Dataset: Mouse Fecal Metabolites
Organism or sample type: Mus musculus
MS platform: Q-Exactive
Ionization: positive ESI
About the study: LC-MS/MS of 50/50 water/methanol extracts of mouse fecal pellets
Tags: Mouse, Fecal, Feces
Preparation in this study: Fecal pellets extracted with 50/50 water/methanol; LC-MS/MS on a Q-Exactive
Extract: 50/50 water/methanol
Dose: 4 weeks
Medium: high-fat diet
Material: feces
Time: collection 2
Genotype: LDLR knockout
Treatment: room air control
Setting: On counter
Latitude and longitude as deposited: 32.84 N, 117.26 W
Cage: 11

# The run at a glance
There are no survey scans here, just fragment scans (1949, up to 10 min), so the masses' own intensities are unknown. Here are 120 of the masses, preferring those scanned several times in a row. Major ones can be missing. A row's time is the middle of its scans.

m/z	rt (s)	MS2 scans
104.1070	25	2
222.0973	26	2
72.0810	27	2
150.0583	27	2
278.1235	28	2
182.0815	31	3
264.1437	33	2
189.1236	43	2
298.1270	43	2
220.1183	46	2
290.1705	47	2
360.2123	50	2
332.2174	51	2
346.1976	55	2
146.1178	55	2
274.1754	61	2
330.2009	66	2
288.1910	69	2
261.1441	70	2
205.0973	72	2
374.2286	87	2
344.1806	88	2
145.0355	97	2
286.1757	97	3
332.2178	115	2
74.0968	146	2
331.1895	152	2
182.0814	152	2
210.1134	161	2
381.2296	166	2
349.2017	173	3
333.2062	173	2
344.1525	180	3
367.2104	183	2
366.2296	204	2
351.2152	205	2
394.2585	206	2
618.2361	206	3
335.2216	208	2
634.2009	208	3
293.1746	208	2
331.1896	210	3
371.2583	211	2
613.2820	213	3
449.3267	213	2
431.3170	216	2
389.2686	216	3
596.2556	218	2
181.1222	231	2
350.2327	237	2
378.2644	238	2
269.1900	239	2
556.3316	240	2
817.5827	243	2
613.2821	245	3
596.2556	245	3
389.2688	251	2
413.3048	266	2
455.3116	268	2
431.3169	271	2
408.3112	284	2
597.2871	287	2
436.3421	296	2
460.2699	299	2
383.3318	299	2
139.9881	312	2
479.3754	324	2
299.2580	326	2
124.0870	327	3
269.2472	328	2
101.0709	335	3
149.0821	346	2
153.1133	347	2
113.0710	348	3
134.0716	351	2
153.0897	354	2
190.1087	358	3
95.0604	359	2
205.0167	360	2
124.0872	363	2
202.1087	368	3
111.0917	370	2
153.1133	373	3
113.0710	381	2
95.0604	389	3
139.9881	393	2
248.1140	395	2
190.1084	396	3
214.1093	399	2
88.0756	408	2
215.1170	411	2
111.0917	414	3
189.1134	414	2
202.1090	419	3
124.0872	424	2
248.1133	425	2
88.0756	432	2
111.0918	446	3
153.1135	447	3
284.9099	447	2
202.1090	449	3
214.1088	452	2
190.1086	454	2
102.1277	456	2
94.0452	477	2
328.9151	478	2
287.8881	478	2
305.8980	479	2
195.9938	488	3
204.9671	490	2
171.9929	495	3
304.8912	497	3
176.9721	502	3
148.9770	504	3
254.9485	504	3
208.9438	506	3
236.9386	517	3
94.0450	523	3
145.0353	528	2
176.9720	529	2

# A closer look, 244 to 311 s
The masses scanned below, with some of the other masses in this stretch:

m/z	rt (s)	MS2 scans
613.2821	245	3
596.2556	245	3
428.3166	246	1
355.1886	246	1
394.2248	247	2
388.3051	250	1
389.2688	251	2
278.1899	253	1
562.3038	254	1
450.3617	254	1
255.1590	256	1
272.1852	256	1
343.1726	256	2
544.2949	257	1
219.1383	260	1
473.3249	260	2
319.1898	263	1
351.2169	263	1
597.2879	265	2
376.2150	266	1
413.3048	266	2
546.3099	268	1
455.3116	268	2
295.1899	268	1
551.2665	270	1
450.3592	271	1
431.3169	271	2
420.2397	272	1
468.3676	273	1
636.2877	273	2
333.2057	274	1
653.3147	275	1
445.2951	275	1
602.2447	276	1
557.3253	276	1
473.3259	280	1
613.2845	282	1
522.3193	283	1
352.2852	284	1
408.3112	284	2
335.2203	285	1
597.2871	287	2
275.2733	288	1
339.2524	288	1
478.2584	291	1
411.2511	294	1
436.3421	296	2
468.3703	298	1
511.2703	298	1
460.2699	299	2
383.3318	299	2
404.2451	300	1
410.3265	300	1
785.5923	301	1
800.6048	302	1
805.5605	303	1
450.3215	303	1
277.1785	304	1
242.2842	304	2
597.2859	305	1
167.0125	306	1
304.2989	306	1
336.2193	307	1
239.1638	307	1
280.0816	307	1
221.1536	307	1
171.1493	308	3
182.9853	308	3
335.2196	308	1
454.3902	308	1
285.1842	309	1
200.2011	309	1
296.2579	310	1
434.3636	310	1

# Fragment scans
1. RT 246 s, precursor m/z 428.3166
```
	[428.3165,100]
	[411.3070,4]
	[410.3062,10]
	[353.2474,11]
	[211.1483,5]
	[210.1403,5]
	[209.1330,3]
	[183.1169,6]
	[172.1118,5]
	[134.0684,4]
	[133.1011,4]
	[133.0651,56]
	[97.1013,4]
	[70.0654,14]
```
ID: Precursor ion composition C27H42NO3+; no structure assigned.
Peak assignments: 428.3165 C27H42NO3+ (precursor) | 410.3062 C27H40NO2+ | 353.2474 C24H33O2+ | 211.1483 C16H19+ | 209.1330 C16H17+ | 183.1169 C14H15+ | 172.1118 C12H14N+ | 133.1011 C10H13+ | 133.0651 C9H9O+ | 97.1013 C7H13+ | 70.0654 C4H8N+

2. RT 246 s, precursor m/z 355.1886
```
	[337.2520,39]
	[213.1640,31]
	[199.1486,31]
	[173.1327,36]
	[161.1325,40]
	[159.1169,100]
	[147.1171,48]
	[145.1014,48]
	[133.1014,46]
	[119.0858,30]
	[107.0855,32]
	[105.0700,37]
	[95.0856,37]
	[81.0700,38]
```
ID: Likely formula C20H28O4 ([M+Na]+, ion C20H28NaO4+). (p = 0.78).
Peak assignments: 213.1640 C16H21+ | 199.1486 C15H19+ | 173.1327 C13H17+ | 161.1325 C12H17+ | 159.1169 C12H15+ | 147.1171 C11H15+ | 145.1014 C11H13+ | 133.1014 C10H13+ | 119.0858 C9H11+ | 107.0855 C8H11+ | 105.0700 C8H9+ | 95.0856 C7H11+ | 81.0700 C6H9+

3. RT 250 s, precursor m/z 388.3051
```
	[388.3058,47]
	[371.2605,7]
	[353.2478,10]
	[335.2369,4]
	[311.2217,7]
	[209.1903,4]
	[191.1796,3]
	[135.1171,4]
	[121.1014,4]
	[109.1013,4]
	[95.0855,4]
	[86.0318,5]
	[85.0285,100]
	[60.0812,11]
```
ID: Fragments are those of a acylcarnitine. Mass fits CAR 14:0;O, C21H41NO5, as [M+H]+.
Peak assignments: 388.3058 C21H42NO5+ (precursor) | 311.2217 C18H31O4+ | 135.1171 C10H15+ | 121.1014 C9H13+ | 95.0855 C7H11+ | 85.0285 C4H5O2+ | 60.0812 C3H10N+

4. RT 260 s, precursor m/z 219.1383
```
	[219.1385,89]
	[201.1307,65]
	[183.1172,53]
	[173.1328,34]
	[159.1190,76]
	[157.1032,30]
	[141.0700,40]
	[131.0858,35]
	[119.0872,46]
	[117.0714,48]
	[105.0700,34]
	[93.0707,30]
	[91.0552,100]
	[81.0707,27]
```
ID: The ion is C14H19O2+.

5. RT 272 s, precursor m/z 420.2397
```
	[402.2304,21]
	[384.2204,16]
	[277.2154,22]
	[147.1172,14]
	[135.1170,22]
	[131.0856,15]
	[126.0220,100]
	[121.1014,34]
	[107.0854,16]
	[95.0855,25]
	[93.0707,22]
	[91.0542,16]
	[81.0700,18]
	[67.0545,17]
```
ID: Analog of FA 18:3 amide of taurine; mass difference +34.0055, +H2O2. Formula C20H37NO6S, [M+H]+. Treat the relationship as a lead only.
Peak assignments: 277.2154 C18H29O2+ | 147.1172 C11H15+ | 135.1170 C10H15+ | 131.0856 C10H11+ | 126.0220 C2H8NO3S+ | 121.1014 C9H13+ | 107.0854 C8H11+ | 95.0855 C7H11+ | 93.0707 C7H9+ | 91.0542 C7H7+ | 81.0700 C6H9+

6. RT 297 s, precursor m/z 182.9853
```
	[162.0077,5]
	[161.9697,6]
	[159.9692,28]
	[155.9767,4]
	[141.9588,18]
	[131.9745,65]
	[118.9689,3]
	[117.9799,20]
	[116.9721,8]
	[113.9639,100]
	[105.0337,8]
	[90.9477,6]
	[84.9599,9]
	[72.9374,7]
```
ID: Likely inorganic or metal-containing ion. (p = 0.80)

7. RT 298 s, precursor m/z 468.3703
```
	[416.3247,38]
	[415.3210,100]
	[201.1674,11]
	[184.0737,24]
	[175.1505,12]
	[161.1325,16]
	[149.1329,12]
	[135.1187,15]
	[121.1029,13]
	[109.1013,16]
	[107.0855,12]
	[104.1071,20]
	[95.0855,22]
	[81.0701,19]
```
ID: Likely formula C27H46O5 ([M+NH4]+, ion C27H50NO5+). (p = 0.86). Likely class: Steroids and steroid derivatives.
Peak assignments: 415.3210 C27H43O3+ | 161.1325 C12H17+ | 149.1329 C11H17+ | 109.1013 C8H13+ | 107.0855 C8H11+ | 95.0855 C7H11+ | 81.0701 C6H9+

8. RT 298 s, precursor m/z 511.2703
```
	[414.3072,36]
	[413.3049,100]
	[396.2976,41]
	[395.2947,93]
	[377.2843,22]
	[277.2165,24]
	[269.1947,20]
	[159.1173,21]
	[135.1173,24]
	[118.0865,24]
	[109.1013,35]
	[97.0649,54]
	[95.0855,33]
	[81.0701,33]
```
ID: Ion formula probably C27H43O7S+. A better scan would help confirm this.

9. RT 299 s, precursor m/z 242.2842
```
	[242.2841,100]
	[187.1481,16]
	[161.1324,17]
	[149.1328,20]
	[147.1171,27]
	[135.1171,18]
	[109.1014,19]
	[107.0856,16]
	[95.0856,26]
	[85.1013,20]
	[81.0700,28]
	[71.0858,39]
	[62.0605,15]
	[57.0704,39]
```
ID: The ion is C16H36N+. A better scan would help confirm this.

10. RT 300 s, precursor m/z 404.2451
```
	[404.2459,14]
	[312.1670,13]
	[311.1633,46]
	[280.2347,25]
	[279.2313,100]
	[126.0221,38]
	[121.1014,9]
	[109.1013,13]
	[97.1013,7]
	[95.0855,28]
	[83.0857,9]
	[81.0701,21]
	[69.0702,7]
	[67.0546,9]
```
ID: Tentatively the lipid FA 18:2;O amide of taurine (C20H37NO5S, [M+H]+). (p = 0.67).
Peak assignments: 404.2459 C20H38NO5S+ (precursor) | 279.2313 C18H31O2+ | 126.0221 C2H8NO3S+ | 121.1014 C9H13+ | 109.1013 C8H13+ | 97.1013 C7H13+ | 95.0855 C7H11+ | 83.0857 C6H11+ | 81.0701 C6H9+ | 69.0702 C5H9+ | 67.0546 C5H7+

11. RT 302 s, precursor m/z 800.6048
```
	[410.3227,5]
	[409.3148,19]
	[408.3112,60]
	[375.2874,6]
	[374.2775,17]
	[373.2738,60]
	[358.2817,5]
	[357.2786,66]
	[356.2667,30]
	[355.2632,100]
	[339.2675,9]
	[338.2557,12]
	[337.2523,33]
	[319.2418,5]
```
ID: Ion formula probably C48H82NO8+. This ion alone may not settle the call. (p = 0.77).
Peak assignments: 408.3112 C24H42NO4+ | 373.2738 C24H37O3+ | 357.2786 C24H37O2+ | 355.2632 C24H35O2+ | 339.2675 C24H35O+ | 337.2523 C24H33O+ | 319.2418 C24H31+

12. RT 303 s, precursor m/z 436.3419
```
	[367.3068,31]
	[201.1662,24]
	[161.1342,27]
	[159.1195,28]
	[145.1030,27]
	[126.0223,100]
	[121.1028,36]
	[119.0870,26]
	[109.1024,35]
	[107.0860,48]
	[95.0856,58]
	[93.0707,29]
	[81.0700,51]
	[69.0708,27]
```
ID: The ion is C26H46NO4+. A better scan would help confirm this.

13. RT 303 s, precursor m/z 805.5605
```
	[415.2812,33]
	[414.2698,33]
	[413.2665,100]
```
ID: Tentatively CC(CCC(=O)O)C1CCC2C3C(O)CC4CC(OC(=O)CCC(C)C5CCC6C7C(O)CC8CC(O)CCC8(C)C7CC(O)C56C)CCC4(C)C3CCC12C or a related isomer (C48H78O8, [M+Na]+). This ion alone may not settle the call. (p = 0.50).
Peak assignments: 415.2812 C24H40NaO4+ | 413.2665 C24H38NaO4+

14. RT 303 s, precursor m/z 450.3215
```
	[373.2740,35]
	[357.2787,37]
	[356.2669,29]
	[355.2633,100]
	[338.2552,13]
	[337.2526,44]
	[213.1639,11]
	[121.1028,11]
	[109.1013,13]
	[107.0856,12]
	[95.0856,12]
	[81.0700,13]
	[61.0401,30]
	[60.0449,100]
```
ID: Ion formula probably C26H44NO5+. (p = 0.90). Likely class: Steroids and steroid derivatives.
Peak assignments: 373.2740 C24H37O3+ | 357.2787 C24H37O2+ | 355.2633 C24H35O2+ | 337.2526 C24H33O+ | 213.1639 C16H21+ | 109.1013 C8H13+ | 107.0856 C8H11+ | 95.0856 C7H11+ | 81.0700 C6H9+

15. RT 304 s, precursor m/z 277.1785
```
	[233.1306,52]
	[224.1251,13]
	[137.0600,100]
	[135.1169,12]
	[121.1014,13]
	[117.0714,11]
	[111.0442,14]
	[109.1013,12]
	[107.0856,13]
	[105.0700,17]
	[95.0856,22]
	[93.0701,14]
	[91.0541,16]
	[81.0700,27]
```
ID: The ion is C17H25O3+. (p = 1.00).
Peak assignments: 137.0600 C8H9O2+ | 135.1169 C10H15+ | 121.1014 C9H13+ | 111.0442 C6H7O2+ | 109.1013 C8H13+ | 107.0856 C8H11+ | 105.0700 C8H9+ | 95.0856 C7H11+ | 93.0701 C7H9+ | 91.0541 C7H7+ | 81.0700 C6H9+
Possible structures for C17H24O3 [M+H]+ (probability): shogaol, CCCCCC=CC(=O)CCc1ccc(O)c(OC)c1, p=0.09 | 2-(4-hydroxyphenyl)ethenyl nonanoate, CCCCCCCCC(=O)OC=Cc1ccc(O)cc1, p=0.04 | none of these, p=0.87

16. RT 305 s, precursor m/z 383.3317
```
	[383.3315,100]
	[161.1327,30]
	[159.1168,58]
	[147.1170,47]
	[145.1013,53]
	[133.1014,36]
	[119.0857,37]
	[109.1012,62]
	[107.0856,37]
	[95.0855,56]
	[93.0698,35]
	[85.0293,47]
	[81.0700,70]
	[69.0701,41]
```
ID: The ion is C27H43O+. (p = 1.00). Likely class: Steroids and steroid derivatives.
Peak assignments: 383.3315 C27H43O+ (precursor) | 161.1327 C12H17+ | 159.1168 C12H15+ | 147.1170 C11H15+ | 145.1013 C11H13+ | 133.1014 C10H13+ | 119.0857 C9H11+ | 109.1012 C8H13+ | 107.0856 C8H11+ | 95.0855 C7H11+ | 93.0698 C7H9+ | 81.0700 C6H9+ | 69.0701 C5H9+

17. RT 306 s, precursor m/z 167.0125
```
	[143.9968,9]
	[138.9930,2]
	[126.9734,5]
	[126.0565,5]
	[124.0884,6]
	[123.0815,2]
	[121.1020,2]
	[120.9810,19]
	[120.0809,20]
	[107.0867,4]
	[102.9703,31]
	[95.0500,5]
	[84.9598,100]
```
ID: Probably not a sample metabolite as such: calcium adduct ion, CaC5H7N2O2+. A better scan would help confirm this. (p = 0.86)

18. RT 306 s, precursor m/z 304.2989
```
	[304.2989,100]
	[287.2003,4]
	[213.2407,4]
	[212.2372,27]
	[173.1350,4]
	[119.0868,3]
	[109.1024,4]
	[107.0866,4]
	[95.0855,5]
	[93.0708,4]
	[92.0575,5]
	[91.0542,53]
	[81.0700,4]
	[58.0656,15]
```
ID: Likely Benzododecinium, CCCCCCCCCCCC[N+](C)(C)Cc1ccccc1 or a close isomer (C21H38N, [M]+). (p = 0.87). Likely class: Benzene and substituted derivatives.
Peak assignments: 304.2989 C21H38N+ (precursor) | 212.2372 C14H30N+ | 107.0866 C8H11+ | 95.0855 C7H11+ | 93.0708 C7H9+ | 91.0542 C7H7+ | 81.0700 C6H9+ | 58.0656 C3H8N+

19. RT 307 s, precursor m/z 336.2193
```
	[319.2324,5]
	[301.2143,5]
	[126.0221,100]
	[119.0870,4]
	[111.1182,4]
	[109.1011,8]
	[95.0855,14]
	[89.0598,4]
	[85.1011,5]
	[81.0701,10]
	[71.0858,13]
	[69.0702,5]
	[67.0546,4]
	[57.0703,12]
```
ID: Likely formula C16H33NO4S ([M+H]+, ion C16H34NO4S+). (p = 0.86).
Peak assignments: 126.0221 C2H8NO3S+ | 109.1011 C8H13+ | 95.0855 C7H11+ | 85.1011 C6H13+ | 81.0701 C6H9+ | 71.0858 C5H11+ | 69.0702 C5H9+ | 67.0546 C5H7+ | 57.0703 C4H9+
Possible structures for C16H33NO4S [M+H]+ (probability): N-tetradecanoyl-taurine, CCCCCCCCCCCCCC(=O)NCCS(=O)(=O)O, p=0.49 | none of these, p=0.51

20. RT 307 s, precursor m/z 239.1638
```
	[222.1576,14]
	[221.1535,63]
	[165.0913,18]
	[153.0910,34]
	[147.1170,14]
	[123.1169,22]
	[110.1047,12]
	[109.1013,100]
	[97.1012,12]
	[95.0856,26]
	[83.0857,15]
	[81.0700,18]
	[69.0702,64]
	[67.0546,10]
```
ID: The ion is C14H23O3+. (p = 1.00).
Peak assignments: 221.1535 C14H21O2+ | 165.0913 C10H13O2+ | 153.0910 C9H13O2+ | 147.1170 C11H15+ | 123.1169 C9H15+ | 109.1013 C8H13+ | 97.1012 C7H13+ | 95.0856 C7H11+ | 83.0857 C6H11+ | 81.0700 C6H9+ | 69.0702 C5H9+ | 67.0546 C5H7+

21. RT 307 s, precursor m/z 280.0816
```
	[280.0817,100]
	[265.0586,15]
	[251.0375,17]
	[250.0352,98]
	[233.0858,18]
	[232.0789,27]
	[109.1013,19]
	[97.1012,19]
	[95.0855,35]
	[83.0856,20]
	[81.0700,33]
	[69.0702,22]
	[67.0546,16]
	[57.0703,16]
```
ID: Formula candidates: C13H14NO6+, score 0.74; C14H18NOS2+, score 0.17. Top candidate: [M+H]+ of C13H13NO6. Assuming C13H14NO6+: assigned ions: 250.0352 C11H8NO6+, 95.0855 C7H11+, 81.0700 C6H9+, 69.0702 C5H9+, 67.0546 C5H7+, 57.0703 C4H9+.

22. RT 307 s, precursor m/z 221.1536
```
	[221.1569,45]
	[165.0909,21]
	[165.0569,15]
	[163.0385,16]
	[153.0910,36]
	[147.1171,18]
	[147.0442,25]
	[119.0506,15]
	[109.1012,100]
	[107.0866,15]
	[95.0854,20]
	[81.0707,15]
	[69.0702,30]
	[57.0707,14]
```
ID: The ion is C14H21O2+. (p = 1.00).
Peak assignments: 165.0909 C10H13O2+ | 153.0910 C9H13O2+ | 147.1171 C11H15+ | 109.1012 C8H13+ | 107.0866 C8H11+ | 95.0854 C7H11+ | 81.0707 C6H9+ | 69.0702 C5H9+ | 57.0707 C4H9+

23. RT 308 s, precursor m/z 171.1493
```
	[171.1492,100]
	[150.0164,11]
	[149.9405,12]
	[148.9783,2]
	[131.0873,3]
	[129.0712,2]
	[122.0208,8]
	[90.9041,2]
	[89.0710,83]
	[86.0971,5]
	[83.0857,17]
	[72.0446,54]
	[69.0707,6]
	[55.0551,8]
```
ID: Likely formula C9H18N2O ([M+H]+, ion C9H19N2O+). (p = 0.87).
Peak assignments: 171.1492 C9H19N2O+ (precursor) | 89.0710 C3H9N2O+ | 86.0971 C5H12N+ | 83.0857 C6H11+ | 72.0446 C3H6NO+ | 69.0707 C5H9+ | 55.0551 C4H7+
Possible structures for C9H18N2O [M+H]+ (probability): 3-Cyclohexyl-1,1-dimethylurea, CN(C)C(=O)NC1CCCCC1, p=0.16 | none of these, p=0.84

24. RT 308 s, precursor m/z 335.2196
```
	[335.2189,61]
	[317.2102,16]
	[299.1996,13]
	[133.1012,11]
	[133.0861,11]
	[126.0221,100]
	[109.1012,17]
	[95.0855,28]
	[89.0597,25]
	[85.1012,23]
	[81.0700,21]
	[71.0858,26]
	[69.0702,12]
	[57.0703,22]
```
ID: Neutral losses: H2O to 317.2102, 2 H2O to 299.1996. Low-mass fragments fit 133.1012 C10H13+, 133.0861 C6H13O3+, 109.1012 C8H13+, 95.0855 C7H11+, 89.0597 C4H9O2+, 85.1012 C6H13+, 81.0700 C6H9+, 71.0858 C5H11+, 69.0702 C5H9+, 57.0703 C4H9+. Often a marker: 89.0597 (polyethylene glycol unit); isomers are possible.

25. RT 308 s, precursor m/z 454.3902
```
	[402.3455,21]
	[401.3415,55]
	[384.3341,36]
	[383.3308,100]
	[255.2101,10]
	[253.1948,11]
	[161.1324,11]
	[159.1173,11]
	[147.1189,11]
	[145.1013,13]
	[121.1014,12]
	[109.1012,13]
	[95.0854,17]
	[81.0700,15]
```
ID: [M+NH4]+ of C27H48O4: 5beta-cholestane-3alpha,7alpha,12alpha,26-tetrol, CC(CO)CCCC(C)C1CCC2C3C(O)CC4CC(O)CCC4(C)C3CC(O)C12C, or an isomer much like it. (p = 0.92). Likely class: Steroids and steroid derivatives.
Peak assignments: 401.3415 C27H45O2+ | 383.3308 C27H43O+ | 161.1324 C12H17+ | 159.1173 C12H15+ | 145.1013 C11H13+ | 121.1014 C9H13+ | 109.1012 C8H13+ | 95.0854 C7H11+ | 81.0700 C6H9+
Possible structures for C27H48O4 [M+NH4]+ (probability): 5beta-cholestane-3alpha,7alpha,12alpha,26-tetrol, CC(CO)CCCC(C)C1CCC2C3C(O)CC4CC(O)CCC4(C)C3CC(O)C12C, p=0.42 | 5beta-Cholestane-3alpha,7alpha,12alpha,23-tetrol, CC(C)CC(O)CC(C)C1CCC2C3C(O)CC4CC(O)CCC4(C)C3CC(O)C12C, p=0.05 | Cholestane-3,7,12,25-tetrol, CC(CCCC(C)(C)O)C1CCC2C3C(O)CC4CC(O)CCC4(C)C3CC(O)C12C, p=0.04 | 5alpha-Cholestane-3alpha,7alpha,16alpha,26-tetrol, CC(CO)CCCC(C)C1C(O)CC2C3C(O)CC4CC(O)CCC4(C)C3CCC21C, p=0.04 | 5beta-cholestane-3alpha,7alpha,12alpha,24-tetrol, CC(C)C(O)CCC(C)C1CCC2C3C(O)CC4CC(O)CCC4(C)C3CC(O)C12C, p=0.03 | none of these, p=0.42

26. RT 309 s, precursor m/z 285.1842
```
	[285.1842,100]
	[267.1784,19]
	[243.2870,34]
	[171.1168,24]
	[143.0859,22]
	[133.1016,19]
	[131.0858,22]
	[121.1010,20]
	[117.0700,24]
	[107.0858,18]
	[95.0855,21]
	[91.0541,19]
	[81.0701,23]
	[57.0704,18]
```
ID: Low-mass fragments fit 171.1168 C13H15+, 143.0859 C11H11+, 133.1016 C10H13+, 131.0858 C10H11+, 121.1010 C9H13+, 117.0700 C9H9+, 107.0858 C8H11+, 95.0855 C7H11+, 91.0541 C7H7+, 81.0701 C6H9+, 57.0704 C4H9+. Often a marker: 91.0541 (benzyl or tropylium); isomers are possible.

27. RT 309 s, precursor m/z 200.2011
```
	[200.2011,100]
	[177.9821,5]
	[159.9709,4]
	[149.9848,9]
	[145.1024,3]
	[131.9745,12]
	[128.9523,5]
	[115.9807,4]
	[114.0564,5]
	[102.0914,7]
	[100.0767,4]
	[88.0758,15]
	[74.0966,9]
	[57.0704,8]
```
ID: Likely formula C12H25NO ([M+H]+, ion C12H26NO+). (p = 0.98).
Peak assignments: 200.2011 C12H26NO+ (precursor) | 102.0914 C5H12NO+ | 100.0767 C5H10NO+ | 88.0758 C4H10NO+ | 74.0966 C4H12N+ | 57.0704 C4H9+

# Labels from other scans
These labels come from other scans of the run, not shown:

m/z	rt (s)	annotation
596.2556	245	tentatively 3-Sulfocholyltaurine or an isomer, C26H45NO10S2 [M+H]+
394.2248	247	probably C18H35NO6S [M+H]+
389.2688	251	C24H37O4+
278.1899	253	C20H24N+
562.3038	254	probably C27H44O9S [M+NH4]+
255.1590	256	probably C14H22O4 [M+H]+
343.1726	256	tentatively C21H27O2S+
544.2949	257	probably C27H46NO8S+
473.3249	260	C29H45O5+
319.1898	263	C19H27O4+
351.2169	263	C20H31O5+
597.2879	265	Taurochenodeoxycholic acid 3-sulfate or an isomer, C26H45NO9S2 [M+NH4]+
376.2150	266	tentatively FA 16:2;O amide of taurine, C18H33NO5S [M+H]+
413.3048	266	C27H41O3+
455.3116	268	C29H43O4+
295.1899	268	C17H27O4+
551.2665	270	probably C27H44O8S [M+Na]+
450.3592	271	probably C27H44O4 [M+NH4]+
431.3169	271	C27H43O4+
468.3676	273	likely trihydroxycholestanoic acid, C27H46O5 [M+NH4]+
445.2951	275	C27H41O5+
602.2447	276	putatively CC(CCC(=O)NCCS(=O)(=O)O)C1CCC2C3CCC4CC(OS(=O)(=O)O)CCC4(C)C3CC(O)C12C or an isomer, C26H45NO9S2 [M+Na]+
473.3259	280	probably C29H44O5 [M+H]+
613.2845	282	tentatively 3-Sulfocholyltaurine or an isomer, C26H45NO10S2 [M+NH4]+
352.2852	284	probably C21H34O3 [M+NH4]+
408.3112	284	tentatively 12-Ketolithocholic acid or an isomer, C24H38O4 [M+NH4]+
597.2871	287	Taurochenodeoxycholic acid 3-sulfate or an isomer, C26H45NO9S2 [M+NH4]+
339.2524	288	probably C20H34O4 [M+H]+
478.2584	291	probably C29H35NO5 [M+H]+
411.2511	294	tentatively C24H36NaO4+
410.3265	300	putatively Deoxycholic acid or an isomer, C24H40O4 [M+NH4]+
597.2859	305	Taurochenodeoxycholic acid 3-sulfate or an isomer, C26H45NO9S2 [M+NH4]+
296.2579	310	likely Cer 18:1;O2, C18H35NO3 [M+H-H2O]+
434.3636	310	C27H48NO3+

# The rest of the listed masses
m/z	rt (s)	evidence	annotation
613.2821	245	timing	probably [M+NH4]+ of the molecule that gives 596.2556 (tentatively 3-Sulfocholyltaurine or an isomer)
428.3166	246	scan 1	C27H42NO3+
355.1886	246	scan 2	probably C20H28O4 [M+Na]+
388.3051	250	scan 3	CAR 14:0;O, C21H41NO5 [M+H]+
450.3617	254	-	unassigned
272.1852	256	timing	probably [M+NH4]+ of the molecule that gives 255.1590 (C14H22O4)
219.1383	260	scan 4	probably C14H19O2+
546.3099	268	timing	probably [M+NH4]+ of the molecule that gives 551.2665 (C27H44O8S)
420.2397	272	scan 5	probably C20H37NO6S [M+H]+
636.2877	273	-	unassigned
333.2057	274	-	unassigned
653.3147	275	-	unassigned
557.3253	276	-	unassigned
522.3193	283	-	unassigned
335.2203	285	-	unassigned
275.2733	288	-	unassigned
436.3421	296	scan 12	probably C26H46NO4+
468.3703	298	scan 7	probably C27H46O5 [M+NH4]+
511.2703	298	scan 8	tentatively C27H43O7S+
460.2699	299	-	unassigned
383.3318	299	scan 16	C27H43O+
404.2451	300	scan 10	tentatively FA 18:2;O amide of taurine, C20H37NO5S [M+H]+
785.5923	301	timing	probably [2M+H]+ of the molecule that gives 410.3265 (putatively Deoxycholic acid or an isomer)
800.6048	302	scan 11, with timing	probably [M+NH4]+ of the molecule that gives 805.5605 (C48H78O8)
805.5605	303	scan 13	tentatively CC(CCC(=O)O)C1CCC2C3C(O)CC4CC(OC(=O)CCC(C)C5CCC6C7C(O)CC8CC(O)CCC8(C)C7CC(O)C56C)CCC4(C)C3CCC12C or an isomer, C48H78O8 [M+Na]+
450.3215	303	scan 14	tentatively C26H44NO5+
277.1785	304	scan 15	C17H25O3+
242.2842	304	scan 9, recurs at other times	probably C16H36N+ (perhaps background, or a peak's tail)
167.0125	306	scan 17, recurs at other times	probably a calcium adduct ion (perhaps background, or a peak's tail)
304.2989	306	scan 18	likely Benzododecinium or an isomer, C21H38N [M]+, usually a lab contaminant
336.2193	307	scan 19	probably C16H33NO4S [M+H]+
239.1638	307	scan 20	C14H23O3+
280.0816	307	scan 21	unassigned
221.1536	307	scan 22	C14H21O2+
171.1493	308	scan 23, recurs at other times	probably C9H18N2O [M+H]+ (perhaps background, or a peak's tail)
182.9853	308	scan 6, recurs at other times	probably an inorganic or metal-containing ion (perhaps background, or a peak's tail)
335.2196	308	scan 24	unassigned
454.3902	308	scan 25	5beta-cholestane-3alpha,7alpha,12alpha,26-tetrol or an isomer, C27H48O4 [M+NH4]+
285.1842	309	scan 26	unassigned
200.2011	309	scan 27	probably C12H25NO [M+H]+

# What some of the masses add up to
- At 245 s, 2 masses probably come from one molecule, tentatively 3-Sulfocholyltaurine or an isomer (C26H45NO10S2): 596.2556 [M+H]+ and 613.2821 [M+NH4]+.
- At 256 s, 2 masses probably come from one molecule, C14H22O4: 255.1590 [M+H]+ and 272.1852 [M+NH4]+.
- At 270 s, 2 masses probably come from one molecule, C27H44O8S: 551.2665 [M+Na]+ and 546.3099 [M+NH4]+.
- At 300 s, 2 masses probably come from one molecule, putatively Deoxycholic acid or an isomer (C24H40O4): 410.3265 [M+NH4]+ and 785.5923 [2M+H]+.
- At 303 s, 2 masses probably come from one molecule, tentatively CC(CCC(=O)O)C1CCC2C3C(O)CC4CC(OC(=O)CCC(C)C5CCC6C7C(O)CC8CC(O)CCC8(C)C7CC(O)C56C)CCC4(C)C3CCC12C or an isomer (C48H78O8): 805.5605 [M+Na]+ and 800.6048 [M+NH4]+.